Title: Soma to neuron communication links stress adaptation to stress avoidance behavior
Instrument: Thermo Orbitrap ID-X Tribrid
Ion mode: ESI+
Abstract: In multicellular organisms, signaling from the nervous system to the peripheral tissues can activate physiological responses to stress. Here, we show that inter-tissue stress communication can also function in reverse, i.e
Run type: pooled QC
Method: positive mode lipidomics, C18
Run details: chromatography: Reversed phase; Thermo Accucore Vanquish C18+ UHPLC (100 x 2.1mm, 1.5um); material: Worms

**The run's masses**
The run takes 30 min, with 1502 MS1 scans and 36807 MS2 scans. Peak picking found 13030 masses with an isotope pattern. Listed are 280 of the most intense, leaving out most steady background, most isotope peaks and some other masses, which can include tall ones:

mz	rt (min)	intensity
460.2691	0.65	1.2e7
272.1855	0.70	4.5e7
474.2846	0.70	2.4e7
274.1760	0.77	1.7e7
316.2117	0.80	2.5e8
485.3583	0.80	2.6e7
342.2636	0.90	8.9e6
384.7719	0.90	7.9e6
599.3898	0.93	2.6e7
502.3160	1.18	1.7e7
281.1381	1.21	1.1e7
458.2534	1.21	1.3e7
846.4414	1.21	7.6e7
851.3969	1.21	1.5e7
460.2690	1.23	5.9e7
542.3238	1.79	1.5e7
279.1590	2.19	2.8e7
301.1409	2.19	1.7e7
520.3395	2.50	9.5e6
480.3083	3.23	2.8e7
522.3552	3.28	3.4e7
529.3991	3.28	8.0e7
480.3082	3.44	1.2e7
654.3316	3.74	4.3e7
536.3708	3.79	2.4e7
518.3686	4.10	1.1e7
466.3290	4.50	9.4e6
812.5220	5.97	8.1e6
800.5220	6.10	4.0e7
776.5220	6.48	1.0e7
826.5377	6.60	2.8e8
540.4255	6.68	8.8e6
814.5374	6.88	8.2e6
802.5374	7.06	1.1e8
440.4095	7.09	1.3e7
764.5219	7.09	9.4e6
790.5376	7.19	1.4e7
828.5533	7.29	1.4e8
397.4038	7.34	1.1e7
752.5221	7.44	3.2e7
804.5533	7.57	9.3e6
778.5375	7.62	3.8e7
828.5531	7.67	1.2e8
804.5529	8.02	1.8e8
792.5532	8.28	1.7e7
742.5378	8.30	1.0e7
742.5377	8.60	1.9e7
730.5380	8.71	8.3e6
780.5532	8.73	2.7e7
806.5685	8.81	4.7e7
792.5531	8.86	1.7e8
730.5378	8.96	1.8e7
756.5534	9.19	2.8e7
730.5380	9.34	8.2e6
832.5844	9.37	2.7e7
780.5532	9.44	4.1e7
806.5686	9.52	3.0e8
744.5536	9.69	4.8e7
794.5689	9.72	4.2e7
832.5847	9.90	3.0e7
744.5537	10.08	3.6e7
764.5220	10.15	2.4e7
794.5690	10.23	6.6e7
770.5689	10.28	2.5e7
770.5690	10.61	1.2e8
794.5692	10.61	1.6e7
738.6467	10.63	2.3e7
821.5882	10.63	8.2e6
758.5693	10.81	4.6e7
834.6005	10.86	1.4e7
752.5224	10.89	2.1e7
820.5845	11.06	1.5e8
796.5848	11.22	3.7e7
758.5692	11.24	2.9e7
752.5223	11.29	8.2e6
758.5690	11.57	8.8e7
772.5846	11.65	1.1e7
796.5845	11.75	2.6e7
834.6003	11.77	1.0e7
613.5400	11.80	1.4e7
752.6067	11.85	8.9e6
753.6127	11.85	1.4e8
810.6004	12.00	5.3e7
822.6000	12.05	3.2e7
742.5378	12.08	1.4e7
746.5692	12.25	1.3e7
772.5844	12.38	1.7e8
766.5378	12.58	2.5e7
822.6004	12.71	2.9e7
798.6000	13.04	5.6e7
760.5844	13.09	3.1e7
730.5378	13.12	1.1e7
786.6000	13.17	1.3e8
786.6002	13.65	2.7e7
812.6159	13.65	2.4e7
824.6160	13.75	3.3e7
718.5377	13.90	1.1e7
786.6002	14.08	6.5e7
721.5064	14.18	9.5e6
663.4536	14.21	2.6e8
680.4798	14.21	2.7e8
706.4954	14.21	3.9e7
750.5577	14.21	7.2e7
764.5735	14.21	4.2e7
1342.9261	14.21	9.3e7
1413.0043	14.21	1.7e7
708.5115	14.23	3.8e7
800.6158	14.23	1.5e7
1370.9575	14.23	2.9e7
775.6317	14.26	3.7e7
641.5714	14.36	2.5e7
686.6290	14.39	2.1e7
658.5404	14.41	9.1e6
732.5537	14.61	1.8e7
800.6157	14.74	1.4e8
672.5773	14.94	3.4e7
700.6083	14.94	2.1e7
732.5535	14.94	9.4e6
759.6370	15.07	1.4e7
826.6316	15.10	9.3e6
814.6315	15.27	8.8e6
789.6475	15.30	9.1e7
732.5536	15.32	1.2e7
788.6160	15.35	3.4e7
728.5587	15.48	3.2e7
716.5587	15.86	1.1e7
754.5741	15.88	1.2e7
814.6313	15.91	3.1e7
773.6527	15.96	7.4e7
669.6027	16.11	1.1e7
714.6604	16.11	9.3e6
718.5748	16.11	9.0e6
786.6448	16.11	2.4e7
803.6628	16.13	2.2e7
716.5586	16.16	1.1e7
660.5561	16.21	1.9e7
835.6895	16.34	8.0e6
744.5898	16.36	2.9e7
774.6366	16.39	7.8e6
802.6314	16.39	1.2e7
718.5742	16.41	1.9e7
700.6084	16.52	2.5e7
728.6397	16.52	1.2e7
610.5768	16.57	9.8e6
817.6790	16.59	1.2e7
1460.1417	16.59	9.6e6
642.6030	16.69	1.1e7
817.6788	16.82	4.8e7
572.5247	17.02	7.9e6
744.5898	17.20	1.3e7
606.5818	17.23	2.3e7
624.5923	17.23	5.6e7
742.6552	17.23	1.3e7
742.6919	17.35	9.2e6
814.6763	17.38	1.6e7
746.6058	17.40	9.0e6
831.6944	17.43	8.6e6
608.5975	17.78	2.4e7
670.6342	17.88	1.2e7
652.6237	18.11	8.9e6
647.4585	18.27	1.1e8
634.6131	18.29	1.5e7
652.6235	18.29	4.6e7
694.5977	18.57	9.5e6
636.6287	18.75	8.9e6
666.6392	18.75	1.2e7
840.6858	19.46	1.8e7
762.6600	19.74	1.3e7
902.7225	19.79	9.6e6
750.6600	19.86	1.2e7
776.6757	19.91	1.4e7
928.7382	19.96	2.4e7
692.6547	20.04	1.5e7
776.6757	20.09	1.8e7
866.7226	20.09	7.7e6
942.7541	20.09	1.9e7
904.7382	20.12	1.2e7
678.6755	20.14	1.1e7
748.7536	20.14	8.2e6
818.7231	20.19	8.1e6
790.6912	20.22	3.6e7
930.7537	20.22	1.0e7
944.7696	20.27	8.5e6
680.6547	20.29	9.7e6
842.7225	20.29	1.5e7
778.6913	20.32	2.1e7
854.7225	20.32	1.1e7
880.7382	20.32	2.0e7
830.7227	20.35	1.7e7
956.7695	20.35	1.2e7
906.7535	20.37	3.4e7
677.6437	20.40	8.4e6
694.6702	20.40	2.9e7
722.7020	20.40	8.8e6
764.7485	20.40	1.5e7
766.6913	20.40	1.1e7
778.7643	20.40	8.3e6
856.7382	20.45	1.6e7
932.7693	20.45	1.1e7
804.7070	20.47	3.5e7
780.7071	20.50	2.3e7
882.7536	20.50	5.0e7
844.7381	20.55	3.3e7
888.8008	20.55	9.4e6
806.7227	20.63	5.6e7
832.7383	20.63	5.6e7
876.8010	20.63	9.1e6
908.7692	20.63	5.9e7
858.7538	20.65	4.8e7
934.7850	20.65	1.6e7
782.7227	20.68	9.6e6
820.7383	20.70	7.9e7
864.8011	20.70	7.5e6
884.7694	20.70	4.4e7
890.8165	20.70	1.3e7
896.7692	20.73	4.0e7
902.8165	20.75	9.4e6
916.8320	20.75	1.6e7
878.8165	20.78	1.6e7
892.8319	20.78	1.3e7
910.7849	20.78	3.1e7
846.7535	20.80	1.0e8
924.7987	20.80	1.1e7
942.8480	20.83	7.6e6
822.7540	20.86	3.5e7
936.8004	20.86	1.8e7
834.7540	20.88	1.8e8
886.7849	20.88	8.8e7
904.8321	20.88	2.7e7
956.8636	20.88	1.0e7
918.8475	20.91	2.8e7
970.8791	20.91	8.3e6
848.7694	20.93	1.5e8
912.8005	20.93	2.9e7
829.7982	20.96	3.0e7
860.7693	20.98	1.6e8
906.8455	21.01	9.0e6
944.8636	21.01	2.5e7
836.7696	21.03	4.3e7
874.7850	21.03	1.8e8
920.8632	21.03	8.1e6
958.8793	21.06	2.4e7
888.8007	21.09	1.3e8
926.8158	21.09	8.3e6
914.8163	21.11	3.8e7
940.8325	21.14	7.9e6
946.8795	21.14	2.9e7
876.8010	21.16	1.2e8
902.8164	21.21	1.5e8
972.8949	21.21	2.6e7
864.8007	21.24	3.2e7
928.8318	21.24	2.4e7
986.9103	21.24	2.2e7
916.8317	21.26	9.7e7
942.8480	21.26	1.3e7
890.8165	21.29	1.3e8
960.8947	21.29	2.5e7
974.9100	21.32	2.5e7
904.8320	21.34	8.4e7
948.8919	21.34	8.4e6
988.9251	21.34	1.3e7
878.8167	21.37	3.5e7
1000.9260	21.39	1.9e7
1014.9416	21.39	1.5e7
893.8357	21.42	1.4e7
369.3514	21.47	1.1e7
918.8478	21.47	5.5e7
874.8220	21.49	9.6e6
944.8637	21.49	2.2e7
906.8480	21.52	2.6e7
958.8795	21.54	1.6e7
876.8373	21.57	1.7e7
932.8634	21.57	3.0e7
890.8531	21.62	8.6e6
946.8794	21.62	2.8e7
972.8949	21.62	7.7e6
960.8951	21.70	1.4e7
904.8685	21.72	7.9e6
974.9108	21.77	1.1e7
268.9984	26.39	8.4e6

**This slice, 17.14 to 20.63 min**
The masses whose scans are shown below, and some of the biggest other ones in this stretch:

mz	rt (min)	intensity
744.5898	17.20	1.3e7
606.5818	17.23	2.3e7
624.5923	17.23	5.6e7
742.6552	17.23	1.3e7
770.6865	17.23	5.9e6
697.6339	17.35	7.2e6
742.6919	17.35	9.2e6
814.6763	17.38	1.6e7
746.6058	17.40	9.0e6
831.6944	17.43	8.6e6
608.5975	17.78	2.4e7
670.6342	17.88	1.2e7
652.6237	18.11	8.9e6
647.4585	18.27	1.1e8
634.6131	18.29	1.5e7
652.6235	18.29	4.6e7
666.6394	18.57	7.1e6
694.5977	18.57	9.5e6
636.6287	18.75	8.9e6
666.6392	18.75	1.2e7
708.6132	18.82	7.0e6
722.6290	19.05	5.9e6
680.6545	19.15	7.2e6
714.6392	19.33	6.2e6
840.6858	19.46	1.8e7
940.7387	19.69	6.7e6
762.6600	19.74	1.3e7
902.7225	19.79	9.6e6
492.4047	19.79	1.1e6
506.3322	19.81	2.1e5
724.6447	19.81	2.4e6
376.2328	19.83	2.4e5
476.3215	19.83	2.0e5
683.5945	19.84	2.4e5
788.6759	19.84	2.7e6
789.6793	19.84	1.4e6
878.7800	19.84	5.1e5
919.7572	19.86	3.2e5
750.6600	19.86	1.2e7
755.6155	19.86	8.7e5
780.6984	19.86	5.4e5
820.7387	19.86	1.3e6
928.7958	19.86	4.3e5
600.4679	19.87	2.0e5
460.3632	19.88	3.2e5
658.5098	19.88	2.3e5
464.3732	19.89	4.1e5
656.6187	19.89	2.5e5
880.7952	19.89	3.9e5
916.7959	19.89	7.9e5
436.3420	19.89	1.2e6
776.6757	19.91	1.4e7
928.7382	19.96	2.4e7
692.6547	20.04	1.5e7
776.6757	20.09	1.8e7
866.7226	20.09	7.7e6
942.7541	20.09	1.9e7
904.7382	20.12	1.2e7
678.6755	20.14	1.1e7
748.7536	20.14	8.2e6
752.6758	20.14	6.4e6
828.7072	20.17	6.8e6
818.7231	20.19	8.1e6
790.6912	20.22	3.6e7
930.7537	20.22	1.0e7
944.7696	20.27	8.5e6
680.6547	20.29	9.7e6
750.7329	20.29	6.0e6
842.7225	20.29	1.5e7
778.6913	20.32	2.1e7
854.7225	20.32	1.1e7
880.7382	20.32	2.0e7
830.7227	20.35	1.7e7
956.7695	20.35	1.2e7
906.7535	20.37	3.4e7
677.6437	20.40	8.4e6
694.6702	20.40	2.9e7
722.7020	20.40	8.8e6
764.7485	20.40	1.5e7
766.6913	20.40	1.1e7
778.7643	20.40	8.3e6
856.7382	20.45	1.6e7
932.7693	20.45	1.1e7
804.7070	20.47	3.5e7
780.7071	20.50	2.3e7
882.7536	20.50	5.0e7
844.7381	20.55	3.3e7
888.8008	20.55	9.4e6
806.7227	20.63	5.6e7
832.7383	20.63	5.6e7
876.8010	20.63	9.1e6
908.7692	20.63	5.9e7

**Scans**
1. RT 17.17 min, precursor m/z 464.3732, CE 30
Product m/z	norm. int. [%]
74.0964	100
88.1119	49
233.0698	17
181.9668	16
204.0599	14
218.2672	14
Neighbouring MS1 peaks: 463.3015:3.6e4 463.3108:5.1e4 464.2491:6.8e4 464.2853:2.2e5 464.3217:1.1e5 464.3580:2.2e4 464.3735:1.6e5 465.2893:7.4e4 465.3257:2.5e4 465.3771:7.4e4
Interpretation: Tentative composition C28H50NO4+. Confidence 0.65. The spectrum may be mixed.
Peak assignments: 88.1119 C5H14N+; 74.0964 C4H12N+

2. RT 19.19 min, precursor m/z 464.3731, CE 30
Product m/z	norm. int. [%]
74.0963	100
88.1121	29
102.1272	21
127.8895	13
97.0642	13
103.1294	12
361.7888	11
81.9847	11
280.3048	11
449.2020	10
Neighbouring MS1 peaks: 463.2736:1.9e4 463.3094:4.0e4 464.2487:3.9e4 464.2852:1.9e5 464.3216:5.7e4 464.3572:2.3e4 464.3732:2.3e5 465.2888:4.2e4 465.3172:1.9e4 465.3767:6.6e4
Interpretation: Composition C28H50NO4+; not identified further. Confidence 0.98.
Peak assignments: 102.1272 C6H16N+; 97.0642 C6H9O+; 88.1121 C5H14N+; 74.0963 C4H12N+

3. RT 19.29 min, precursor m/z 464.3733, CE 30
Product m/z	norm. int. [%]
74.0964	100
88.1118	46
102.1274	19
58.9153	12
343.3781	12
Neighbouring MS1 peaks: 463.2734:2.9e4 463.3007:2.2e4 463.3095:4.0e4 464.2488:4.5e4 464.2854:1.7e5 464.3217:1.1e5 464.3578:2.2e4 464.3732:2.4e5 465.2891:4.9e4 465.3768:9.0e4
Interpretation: Composition C28H50NO4+; not identified further. Confidence 0.98.
Peak assignments: 102.1274 C6H16N+; 88.1118 C5H14N+; 74.0964 C4H12N+

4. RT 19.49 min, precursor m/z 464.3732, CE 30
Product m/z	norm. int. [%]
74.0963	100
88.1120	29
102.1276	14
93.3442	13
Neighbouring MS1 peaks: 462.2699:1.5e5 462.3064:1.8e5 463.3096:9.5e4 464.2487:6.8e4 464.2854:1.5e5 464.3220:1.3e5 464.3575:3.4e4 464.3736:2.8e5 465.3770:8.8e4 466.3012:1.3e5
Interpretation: Composition C28H50NO4+; not identified further. Confidence 0.98. The spectrum may be mixed.
Peak assignments: 102.1276 C6H16N+; 88.1120 C5H14N+; 74.0963 C4H12N+

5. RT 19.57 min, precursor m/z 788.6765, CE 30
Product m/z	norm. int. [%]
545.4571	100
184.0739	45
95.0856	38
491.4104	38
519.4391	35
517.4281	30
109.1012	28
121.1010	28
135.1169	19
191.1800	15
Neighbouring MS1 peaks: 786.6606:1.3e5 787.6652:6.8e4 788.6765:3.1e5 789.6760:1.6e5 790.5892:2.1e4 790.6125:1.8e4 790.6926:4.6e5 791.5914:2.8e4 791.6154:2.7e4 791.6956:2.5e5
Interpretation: [M+NH4]+ of TG 46:4, C49H86O6 (rule-based lipid annotation).
Peak assignments: 519.4391 C33H59O4+; 191.1800 C14H23+; 135.1169 C10H15+; 121.1010 C9H13+; 109.1012 C8H13+; 95.0856 C7H11+

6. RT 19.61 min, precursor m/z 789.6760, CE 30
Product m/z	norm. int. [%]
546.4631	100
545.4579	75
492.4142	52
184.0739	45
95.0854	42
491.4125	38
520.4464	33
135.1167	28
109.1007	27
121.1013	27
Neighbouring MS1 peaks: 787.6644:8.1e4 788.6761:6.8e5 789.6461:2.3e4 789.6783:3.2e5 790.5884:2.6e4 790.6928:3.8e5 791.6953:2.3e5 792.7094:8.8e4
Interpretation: By mass alone: 135.1167 C10H15+, 121.1013 C9H13+, 109.1007 C8H13+, 95.0854 C7H11+. No confident formula. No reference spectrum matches.

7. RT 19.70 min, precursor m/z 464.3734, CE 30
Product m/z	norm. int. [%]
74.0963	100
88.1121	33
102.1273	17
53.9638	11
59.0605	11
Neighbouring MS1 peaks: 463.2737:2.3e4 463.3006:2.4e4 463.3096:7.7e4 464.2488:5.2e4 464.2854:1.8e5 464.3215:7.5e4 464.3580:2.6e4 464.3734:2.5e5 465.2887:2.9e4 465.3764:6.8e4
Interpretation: Composition C28H50NO4+; not identified further. Confidence 0.98.
Peak assignments: 102.1273 C6H16N+; 88.1121 C5H14N+; 74.0963 C4H12N+

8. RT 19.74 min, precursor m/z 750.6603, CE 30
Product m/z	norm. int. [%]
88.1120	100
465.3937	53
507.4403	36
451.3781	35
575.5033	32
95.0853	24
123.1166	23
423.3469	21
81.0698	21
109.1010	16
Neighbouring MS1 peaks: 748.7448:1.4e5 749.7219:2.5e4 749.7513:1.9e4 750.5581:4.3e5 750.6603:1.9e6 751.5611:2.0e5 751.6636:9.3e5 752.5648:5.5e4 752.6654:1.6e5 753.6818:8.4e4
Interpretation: Composition C46H88NO6+; not identified further. Confidence 1.00.
Peak assignments: 575.5033 C37H67O4+; 507.4403 C32H59O4+; 465.3937 C29H53O4+; 451.3781 C28H51O4+; 423.3469 C26H47O4+; 123.1166 C9H15+; 109.1010 C8H13+; 95.0853 C7H11+; 81.0698 C6H9+

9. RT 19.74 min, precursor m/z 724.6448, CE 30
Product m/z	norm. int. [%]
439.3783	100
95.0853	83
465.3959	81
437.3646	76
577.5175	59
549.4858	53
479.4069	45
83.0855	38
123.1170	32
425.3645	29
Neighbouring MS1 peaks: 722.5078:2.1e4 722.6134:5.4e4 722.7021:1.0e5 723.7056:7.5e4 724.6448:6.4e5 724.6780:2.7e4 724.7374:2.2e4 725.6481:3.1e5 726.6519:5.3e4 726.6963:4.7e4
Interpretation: Level 3: TG 41:1 | C44H82O6 | [M+NH4]+.
Peak assignments: 577.5175 C37H69O4+; 549.4858 C35H65O4+; 439.3783 C27H51O4+; 123.1170 C9H15+; 95.0853 C7H11+; 83.0855 C6H11+

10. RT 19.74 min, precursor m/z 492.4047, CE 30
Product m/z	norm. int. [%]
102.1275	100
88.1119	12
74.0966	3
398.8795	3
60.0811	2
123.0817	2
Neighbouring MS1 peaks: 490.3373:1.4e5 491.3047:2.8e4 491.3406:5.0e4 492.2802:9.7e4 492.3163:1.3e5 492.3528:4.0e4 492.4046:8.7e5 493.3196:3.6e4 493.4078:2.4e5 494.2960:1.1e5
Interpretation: Tentative composition C30H54NO4+. Confidence 0.65.
Peak assignments: 102.1275 C6H16N+; 88.1119 C5H14N+

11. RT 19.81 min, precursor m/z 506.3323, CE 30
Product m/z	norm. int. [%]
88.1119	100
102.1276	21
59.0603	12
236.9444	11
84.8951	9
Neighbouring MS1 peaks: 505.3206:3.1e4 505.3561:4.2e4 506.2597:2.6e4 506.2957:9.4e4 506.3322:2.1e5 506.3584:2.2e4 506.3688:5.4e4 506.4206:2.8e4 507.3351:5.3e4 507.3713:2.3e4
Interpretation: By mass alone: 102.1276 C6H16N+, 88.1119 C5H14N+, 59.0603 C2H7N2+. No confident formula. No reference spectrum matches. The spectrum may be mixed.

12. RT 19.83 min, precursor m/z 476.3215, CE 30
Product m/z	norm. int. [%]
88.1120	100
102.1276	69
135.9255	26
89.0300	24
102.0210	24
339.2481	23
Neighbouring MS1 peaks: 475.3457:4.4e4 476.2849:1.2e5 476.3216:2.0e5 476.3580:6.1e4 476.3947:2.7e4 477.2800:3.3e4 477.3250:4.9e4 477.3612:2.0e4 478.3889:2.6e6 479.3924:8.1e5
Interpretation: By mass alone: 102.1276 C6H16N+, 88.1120 C5H14N+. No confident formula. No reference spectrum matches. The spectrum may be mixed.

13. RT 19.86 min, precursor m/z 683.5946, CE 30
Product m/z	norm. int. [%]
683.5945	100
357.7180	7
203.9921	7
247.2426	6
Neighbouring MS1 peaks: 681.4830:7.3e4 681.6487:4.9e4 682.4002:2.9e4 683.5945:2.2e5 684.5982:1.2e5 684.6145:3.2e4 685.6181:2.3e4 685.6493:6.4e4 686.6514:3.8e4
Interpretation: Tentative composition C43H80NaO4+. Another ion of the same compound would help confirm this.

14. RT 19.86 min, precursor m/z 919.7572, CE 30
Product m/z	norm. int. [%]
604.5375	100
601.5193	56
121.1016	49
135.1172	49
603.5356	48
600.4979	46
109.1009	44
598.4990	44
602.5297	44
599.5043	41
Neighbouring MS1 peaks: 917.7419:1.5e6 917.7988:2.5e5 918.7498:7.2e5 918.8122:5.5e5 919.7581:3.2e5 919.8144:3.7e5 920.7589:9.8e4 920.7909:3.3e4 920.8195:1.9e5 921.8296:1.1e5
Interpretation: Tentative composition C59H100NO6+. What was isolated is the M+1 isotope of that ion. Confidence 0.77. The spectrum may be mixed.

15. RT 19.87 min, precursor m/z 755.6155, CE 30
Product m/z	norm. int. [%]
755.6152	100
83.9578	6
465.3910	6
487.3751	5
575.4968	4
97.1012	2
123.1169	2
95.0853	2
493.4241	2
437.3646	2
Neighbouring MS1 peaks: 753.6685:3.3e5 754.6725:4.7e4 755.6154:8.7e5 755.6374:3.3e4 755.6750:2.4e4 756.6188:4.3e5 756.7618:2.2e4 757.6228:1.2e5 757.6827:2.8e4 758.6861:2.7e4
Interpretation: Composition C46H84NaO6+; not identified further. Confidence 1.00. Likely class: Glycerolipids.
Peak assignments: 755.6152 precursor; 493.4241 C31H57O4+; 487.3751 C29H52NaO4+; 465.3910 C27H54NaO4+; 123.1169 C9H15+; 97.1012 C7H13+; 95.0853 C7H11+

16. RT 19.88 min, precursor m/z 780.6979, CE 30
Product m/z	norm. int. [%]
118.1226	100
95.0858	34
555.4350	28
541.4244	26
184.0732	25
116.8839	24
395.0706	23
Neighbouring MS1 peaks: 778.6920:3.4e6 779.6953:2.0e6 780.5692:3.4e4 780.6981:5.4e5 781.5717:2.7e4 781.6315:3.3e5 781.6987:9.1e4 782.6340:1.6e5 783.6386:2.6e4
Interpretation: Tentative composition C48H92NO6+. What was isolated is the M+2 isotope of that ion. Confidence 0.80.

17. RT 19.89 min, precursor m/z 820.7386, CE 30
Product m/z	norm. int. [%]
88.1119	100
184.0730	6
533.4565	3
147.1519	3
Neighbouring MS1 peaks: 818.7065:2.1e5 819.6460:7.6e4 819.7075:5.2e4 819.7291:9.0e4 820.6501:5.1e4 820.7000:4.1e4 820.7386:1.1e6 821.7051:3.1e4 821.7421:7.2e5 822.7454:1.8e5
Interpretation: Tentative composition C51H98NO6+. Confidence 0.66.
Peak assignments: 88.1119 C5H14N+

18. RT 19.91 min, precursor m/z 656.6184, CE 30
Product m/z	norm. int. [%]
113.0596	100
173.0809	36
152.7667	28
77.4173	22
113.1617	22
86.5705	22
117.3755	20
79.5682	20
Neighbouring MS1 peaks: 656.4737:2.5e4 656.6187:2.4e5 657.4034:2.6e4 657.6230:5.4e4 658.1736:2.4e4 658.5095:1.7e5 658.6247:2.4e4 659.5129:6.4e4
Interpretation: Tentative composition C40H82NO5+. This scan alone may not settle the call. Confidence 0.89.
Peak assignments: 173.0809 C8H13O4+; 113.0596 C6H9O2+
Structure candidates for C40H78O5 [M+NH4]+, most likely first: 15% Diethylene glycol distearate, CCCCCCCCCCCCCCCCCC(=O)OCCOCCOC(=O)CCCCCCCCCCCCCCCCC; 85% none of these

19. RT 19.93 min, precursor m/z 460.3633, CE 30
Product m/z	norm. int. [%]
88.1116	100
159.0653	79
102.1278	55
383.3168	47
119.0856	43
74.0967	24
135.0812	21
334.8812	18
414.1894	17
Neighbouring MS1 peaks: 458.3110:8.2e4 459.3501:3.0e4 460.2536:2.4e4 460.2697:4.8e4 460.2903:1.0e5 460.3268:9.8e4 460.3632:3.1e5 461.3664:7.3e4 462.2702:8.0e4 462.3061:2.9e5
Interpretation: Composition C25H50NO6+; not identified further. Confidence 0.96.
Peak assignments: 159.0653 C7H11O4+; 135.0812 C9H11O+; 119.0856 C9H11+

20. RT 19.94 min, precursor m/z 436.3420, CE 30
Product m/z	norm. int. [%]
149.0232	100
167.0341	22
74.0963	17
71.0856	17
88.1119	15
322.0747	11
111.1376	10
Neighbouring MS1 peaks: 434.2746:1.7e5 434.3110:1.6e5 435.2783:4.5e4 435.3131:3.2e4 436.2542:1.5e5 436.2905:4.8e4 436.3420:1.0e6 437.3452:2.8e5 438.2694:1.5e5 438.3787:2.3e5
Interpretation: Ion C26H46NO4+, likely [M+NH4]+ of C26H42O4; structure open. Confidence 0.94. Likely class: Benzene and substituted derivatives.
Peak assignments: 167.0341 C8H7O4+; 149.0232 C8H5O3+; 71.0856 C5H11+

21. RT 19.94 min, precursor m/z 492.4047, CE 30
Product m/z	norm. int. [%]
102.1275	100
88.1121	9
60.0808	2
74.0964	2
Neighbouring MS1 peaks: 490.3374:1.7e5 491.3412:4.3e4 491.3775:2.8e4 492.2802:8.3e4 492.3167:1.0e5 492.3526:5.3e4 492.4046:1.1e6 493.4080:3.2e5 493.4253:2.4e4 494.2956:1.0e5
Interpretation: Tentative composition C30H54NO4+. Confidence 0.65.
Peak assignments: 102.1275 C6H16N+; 88.1121 C5H14N+

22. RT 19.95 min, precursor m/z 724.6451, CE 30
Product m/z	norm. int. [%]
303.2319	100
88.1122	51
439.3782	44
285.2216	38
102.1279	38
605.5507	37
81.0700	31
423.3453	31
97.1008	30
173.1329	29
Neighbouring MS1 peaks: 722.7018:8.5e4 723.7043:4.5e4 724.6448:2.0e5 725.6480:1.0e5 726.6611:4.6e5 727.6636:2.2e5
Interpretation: Composition C44H86NO6+; not identified further. This scan alone may not settle the call. Confidence 0.90.
Peak assignments: 605.5507 C39H73O4+; 439.3782 C27H51O4+; 423.3453 C26H47O4+; 303.2319 C20H31O2+; 285.2216 C20H29O+; 173.1329 C13H17+; 97.1008 C7H13+; 81.0700 C6H9+

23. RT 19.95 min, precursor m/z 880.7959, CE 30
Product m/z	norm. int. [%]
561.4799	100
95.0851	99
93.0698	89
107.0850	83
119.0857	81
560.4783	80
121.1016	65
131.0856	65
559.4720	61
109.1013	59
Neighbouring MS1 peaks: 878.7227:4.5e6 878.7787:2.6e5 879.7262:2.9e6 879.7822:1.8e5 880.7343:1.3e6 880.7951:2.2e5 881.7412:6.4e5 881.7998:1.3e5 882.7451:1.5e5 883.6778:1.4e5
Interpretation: By mass alone: 131.0856 C10H11+, 119.0857 C9H11+, 109.1013 C8H13+, 107.0850 C8H11+, 95.0851 C7H11+, 93.0698 C7H9+. No confident formula. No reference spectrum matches. The spectrum may be mixed.

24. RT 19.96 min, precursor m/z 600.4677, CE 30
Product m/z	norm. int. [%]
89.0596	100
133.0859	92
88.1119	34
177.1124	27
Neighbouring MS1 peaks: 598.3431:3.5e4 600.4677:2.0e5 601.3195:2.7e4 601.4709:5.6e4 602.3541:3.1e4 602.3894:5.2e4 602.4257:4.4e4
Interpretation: Tentative composition C30H66NO10+. Confidence 0.89.
Peak assignments: 177.1124 C8H17O4+; 133.0859 C6H13O3+; 89.0596 C4H9O2+

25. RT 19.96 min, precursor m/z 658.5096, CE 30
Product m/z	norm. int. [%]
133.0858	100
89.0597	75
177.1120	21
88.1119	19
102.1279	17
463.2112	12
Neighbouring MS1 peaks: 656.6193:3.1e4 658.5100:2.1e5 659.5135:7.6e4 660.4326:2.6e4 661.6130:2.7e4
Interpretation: Ion C33H72NO11+, likely [M+NH4]+ of C33H68O11; structure open. Confidence 0.76.
Peak assignments: 177.1120 C8H17O4+; 133.0858 C6H13O3+; 89.0597 C4H9O2+
Structure candidates for C33H68O11 [M+NH4]+, most likely first: 22% C13-Alcohol-10-ethoxylate, CCCCCCCCCCCCCOCCOCCOCCOCCOCCOCCOCCOCCOCCOCCO; 20% CCCCCCCCCCCC(C)OCCOCCOCCOCCOCCOCCOCCOCCOCCOCCO; 5% CC(C)CCCCCCCCCCOCCOCCOCCOCCOCCOCCOCCOCCOCCOCCO; 53% none of these

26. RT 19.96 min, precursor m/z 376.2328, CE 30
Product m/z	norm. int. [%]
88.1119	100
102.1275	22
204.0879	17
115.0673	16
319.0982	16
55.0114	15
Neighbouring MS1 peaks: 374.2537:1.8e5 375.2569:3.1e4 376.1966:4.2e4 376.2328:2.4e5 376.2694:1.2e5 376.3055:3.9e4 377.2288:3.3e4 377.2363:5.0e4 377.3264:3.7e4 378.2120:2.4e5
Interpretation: Tentative composition C18H34NO7+. This scan alone may not settle the call. Confidence 0.78.
Peak assignments: 102.1275 C6H16N+; 88.1119 C5H14N+

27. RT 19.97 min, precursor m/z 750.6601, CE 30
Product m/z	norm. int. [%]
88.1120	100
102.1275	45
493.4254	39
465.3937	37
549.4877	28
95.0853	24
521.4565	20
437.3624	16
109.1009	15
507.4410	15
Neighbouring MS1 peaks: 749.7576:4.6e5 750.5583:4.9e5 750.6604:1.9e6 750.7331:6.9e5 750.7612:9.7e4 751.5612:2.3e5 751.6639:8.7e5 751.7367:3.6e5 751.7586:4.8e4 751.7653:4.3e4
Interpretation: Composition C46H88NO6+; not identified further. Confidence 0.98.
Peak assignments: 549.4877 C35H65O4+; 521.4565 C33H61O4+; 507.4410 C32H59O4+; 493.4254 C31H57O4+; 465.3937 C29H53O4+; 437.3624 C27H49O4+; 109.1009 C8H13+; 95.0853 C7H11+

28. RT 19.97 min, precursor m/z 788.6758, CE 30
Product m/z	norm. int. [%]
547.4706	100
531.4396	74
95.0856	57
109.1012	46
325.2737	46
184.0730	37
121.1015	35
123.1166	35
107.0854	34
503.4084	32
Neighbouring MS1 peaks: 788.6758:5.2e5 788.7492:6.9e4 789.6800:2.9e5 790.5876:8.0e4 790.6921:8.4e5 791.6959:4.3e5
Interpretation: By mass alone: 123.1166 C9H15+, 109.1012 C8H13+, 107.0854 C8H11+, 95.0856 C7H11+. No confident formula. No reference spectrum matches.

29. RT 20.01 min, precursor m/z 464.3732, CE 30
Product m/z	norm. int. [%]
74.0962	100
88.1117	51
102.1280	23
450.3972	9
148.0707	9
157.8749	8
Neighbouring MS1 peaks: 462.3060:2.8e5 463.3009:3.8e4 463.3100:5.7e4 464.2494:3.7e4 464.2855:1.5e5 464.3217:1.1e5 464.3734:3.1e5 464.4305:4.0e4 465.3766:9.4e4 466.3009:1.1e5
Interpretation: Composition C28H50NO4+; not identified further. Confidence 0.98.
Peak assignments: 102.1280 C6H16N+; 88.1117 C5H14N+; 74.0962 C4H12N+

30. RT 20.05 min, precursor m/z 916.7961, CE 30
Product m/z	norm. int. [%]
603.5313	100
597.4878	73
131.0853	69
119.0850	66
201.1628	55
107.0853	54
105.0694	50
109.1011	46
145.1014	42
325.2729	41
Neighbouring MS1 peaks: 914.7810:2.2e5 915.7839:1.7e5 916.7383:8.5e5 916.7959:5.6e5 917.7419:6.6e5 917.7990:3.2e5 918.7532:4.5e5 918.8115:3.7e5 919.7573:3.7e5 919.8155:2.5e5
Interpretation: Tentative composition C57H106NO7+. Confidence 0.55. The spectrum may be mixed.
Peak assignments: 325.2729 C20H37O3+; 201.1628 C15H21+; 145.1014 C11H13+; 131.0853 C10H11+; 119.0850 C9H11+; 109.1011 C8H13+; 107.0853 C8H11+; 105.0694 C8H9+

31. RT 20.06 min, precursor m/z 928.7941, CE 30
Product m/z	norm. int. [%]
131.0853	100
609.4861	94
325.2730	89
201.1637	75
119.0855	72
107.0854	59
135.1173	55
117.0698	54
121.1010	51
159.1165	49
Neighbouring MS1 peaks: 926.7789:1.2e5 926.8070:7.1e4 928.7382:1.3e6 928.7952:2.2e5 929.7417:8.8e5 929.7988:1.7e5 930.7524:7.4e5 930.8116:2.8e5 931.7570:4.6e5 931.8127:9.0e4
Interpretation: By mass alone: 159.1165 C12H15+, 131.0853 C10H11+, 121.1010 C9H13+, 119.0855 C9H11+, 117.0698 C9H9+, 107.0854 C8H11+. No confident formula. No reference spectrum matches. The spectrum may be mixed.

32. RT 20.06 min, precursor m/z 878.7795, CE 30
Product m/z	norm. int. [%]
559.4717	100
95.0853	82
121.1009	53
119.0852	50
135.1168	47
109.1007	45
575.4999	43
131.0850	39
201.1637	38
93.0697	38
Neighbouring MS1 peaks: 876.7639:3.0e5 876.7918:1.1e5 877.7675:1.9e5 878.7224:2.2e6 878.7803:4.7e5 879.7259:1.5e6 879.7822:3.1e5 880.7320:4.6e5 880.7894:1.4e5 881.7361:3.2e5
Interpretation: Composition C54H104NO7+; not identified further. This scan alone may not settle the call. Confidence 0.95. The spectrum may be mixed.
Peak assignments: 201.1637 C15H21+; 135.1168 C10H15+; 131.0850 C10H11+; 121.1009 C9H13+; 119.0852 C9H11+; 109.1007 C8H13+; 95.0853 C7H11+; 93.0697 C7H9+

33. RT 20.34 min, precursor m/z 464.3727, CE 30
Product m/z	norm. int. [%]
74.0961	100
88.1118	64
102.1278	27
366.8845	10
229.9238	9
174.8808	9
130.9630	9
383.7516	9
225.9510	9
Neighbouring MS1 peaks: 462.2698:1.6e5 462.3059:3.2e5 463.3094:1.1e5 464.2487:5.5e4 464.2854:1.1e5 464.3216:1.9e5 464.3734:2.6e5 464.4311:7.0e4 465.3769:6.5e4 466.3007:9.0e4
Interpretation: Composition C28H50NO4+; not identified further. Confidence 0.98.
Peak assignments: 102.1278 C6H16N+; 88.1118 C5H14N+; 74.0961 C4H12N+

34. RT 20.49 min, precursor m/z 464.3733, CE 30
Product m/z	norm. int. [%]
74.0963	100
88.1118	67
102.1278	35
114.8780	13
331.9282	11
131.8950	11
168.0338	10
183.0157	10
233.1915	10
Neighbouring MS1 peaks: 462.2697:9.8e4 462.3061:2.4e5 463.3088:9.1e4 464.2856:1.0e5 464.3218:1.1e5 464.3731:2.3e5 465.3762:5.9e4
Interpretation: Composition C28H50NO4+; not identified further. Confidence 0.98.
Peak assignments: 102.1278 C6H16N+; 88.1118 C5H14N+; 74.0963 C4H12N+

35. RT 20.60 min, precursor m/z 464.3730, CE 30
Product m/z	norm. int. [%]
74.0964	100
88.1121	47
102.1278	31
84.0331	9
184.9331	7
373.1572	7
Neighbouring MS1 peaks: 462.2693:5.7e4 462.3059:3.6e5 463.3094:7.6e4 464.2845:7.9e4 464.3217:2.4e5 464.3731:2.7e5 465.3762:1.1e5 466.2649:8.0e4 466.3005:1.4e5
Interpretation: Composition C28H50NO4+; not identified further. Confidence 0.98.
Peak assignments: 102.1278 C6H16N+; 88.1121 C5H14N+; 74.0964 C4H12N+

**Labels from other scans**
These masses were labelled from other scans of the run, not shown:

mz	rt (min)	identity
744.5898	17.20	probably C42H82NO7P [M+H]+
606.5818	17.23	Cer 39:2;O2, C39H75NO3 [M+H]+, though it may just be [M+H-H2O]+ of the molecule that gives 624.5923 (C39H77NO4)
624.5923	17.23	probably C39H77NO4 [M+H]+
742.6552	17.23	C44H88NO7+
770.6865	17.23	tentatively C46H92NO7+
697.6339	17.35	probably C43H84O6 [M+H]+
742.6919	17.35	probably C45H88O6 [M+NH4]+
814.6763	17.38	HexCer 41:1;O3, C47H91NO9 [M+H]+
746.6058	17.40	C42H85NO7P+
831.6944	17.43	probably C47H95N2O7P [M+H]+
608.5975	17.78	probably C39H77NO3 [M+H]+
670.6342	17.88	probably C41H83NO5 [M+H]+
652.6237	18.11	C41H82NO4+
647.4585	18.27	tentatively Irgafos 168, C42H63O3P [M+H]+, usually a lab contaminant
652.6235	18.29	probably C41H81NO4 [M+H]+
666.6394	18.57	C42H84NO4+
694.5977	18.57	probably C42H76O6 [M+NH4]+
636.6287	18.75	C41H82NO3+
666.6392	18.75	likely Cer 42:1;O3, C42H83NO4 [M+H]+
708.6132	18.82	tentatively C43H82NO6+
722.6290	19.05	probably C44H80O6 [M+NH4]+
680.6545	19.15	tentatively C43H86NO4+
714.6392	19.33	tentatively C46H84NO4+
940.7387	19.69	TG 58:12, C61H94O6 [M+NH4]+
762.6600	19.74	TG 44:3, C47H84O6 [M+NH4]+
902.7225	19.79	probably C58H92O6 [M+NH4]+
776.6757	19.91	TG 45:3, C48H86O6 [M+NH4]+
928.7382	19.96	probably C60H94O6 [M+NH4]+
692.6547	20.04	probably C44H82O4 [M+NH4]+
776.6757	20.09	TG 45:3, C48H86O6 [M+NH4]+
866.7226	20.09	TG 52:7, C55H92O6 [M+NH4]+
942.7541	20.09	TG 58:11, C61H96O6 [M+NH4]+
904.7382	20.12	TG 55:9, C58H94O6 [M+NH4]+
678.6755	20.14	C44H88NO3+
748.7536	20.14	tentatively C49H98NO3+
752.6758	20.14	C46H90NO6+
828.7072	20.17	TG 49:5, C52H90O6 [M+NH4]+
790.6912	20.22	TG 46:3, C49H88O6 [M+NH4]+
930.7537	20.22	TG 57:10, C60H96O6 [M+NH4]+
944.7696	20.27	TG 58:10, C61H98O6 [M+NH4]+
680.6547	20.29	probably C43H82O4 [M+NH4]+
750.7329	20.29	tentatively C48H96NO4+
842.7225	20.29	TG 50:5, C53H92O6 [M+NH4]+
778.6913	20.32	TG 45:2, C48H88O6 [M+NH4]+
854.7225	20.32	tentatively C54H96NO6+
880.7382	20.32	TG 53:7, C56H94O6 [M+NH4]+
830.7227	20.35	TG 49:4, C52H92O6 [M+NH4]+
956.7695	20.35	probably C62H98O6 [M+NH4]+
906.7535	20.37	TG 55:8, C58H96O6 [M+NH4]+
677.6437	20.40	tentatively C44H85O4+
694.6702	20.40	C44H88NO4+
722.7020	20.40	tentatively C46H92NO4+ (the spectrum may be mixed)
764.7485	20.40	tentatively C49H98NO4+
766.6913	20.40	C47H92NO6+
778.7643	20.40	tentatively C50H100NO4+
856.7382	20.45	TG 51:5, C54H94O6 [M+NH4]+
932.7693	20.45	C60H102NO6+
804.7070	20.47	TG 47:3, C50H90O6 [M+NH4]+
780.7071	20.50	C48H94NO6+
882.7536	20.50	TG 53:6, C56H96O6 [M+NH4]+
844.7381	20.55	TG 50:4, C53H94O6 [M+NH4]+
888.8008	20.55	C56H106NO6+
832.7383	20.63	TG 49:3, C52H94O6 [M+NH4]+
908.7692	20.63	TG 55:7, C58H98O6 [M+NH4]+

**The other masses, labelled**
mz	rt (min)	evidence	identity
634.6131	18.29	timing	probably [M+H-H2O]+ of the molecule that gives 652.6235 (C41H81NO4)
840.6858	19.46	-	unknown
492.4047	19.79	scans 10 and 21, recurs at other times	tentatively C30H54NO4+ (perhaps background, or a peak's tail)
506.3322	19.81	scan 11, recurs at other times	unknown (perhaps background, or a peak's tail)
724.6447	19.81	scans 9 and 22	TG 41:1, C44H82O6 [M+NH4]+
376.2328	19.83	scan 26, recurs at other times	tentatively C18H34NO7+ (perhaps background, or a peak's tail)
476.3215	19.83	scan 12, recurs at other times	unknown (perhaps background, or a peak's tail)
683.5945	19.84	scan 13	tentatively C43H80NaO4+
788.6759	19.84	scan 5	TG 46:4, C49H86O6 [M+NH4]+
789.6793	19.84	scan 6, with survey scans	probably an isotope peak of 788.6759
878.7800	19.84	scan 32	probably C54H104NO7+ (the spectrum may be mixed)
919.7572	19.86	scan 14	perhaps an isotope peak of C59H100NO6+
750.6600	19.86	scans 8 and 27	C46H88NO6+
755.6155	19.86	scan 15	C46H84NaO6+
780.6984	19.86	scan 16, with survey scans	probably an isotope peak of 779.6958
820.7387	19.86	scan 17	tentatively C51H98NO6+
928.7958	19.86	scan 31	unknown
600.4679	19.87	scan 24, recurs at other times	tentatively C30H66NO10+ (perhaps background, or a peak's tail)
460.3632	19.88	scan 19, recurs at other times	C25H50NO6+ (perhaps background, or a peak's tail)
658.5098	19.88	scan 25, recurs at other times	probably C33H68O11 [M+NH4]+ (perhaps background, or a peak's tail)
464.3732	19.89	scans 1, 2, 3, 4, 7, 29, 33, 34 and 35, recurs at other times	tentatively C28H50NO4+ (the spectrum may be mixed) (perhaps background, or a peak's tail)
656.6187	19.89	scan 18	tentatively C40H82NO5+
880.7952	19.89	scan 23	unknown
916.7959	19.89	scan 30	tentatively C57H106NO7+ (the spectrum may be mixed)
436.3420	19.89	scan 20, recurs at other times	probably C26H42O4 [M+NH4]+ (perhaps background, or a peak's tail)
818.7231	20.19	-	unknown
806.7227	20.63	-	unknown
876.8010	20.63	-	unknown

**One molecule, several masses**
- At 18.29 min, 2 masses probably come from one molecule, C41H81NO4: 652.6235 [M+H]+ and 634.6131 [M+H-H2O]+.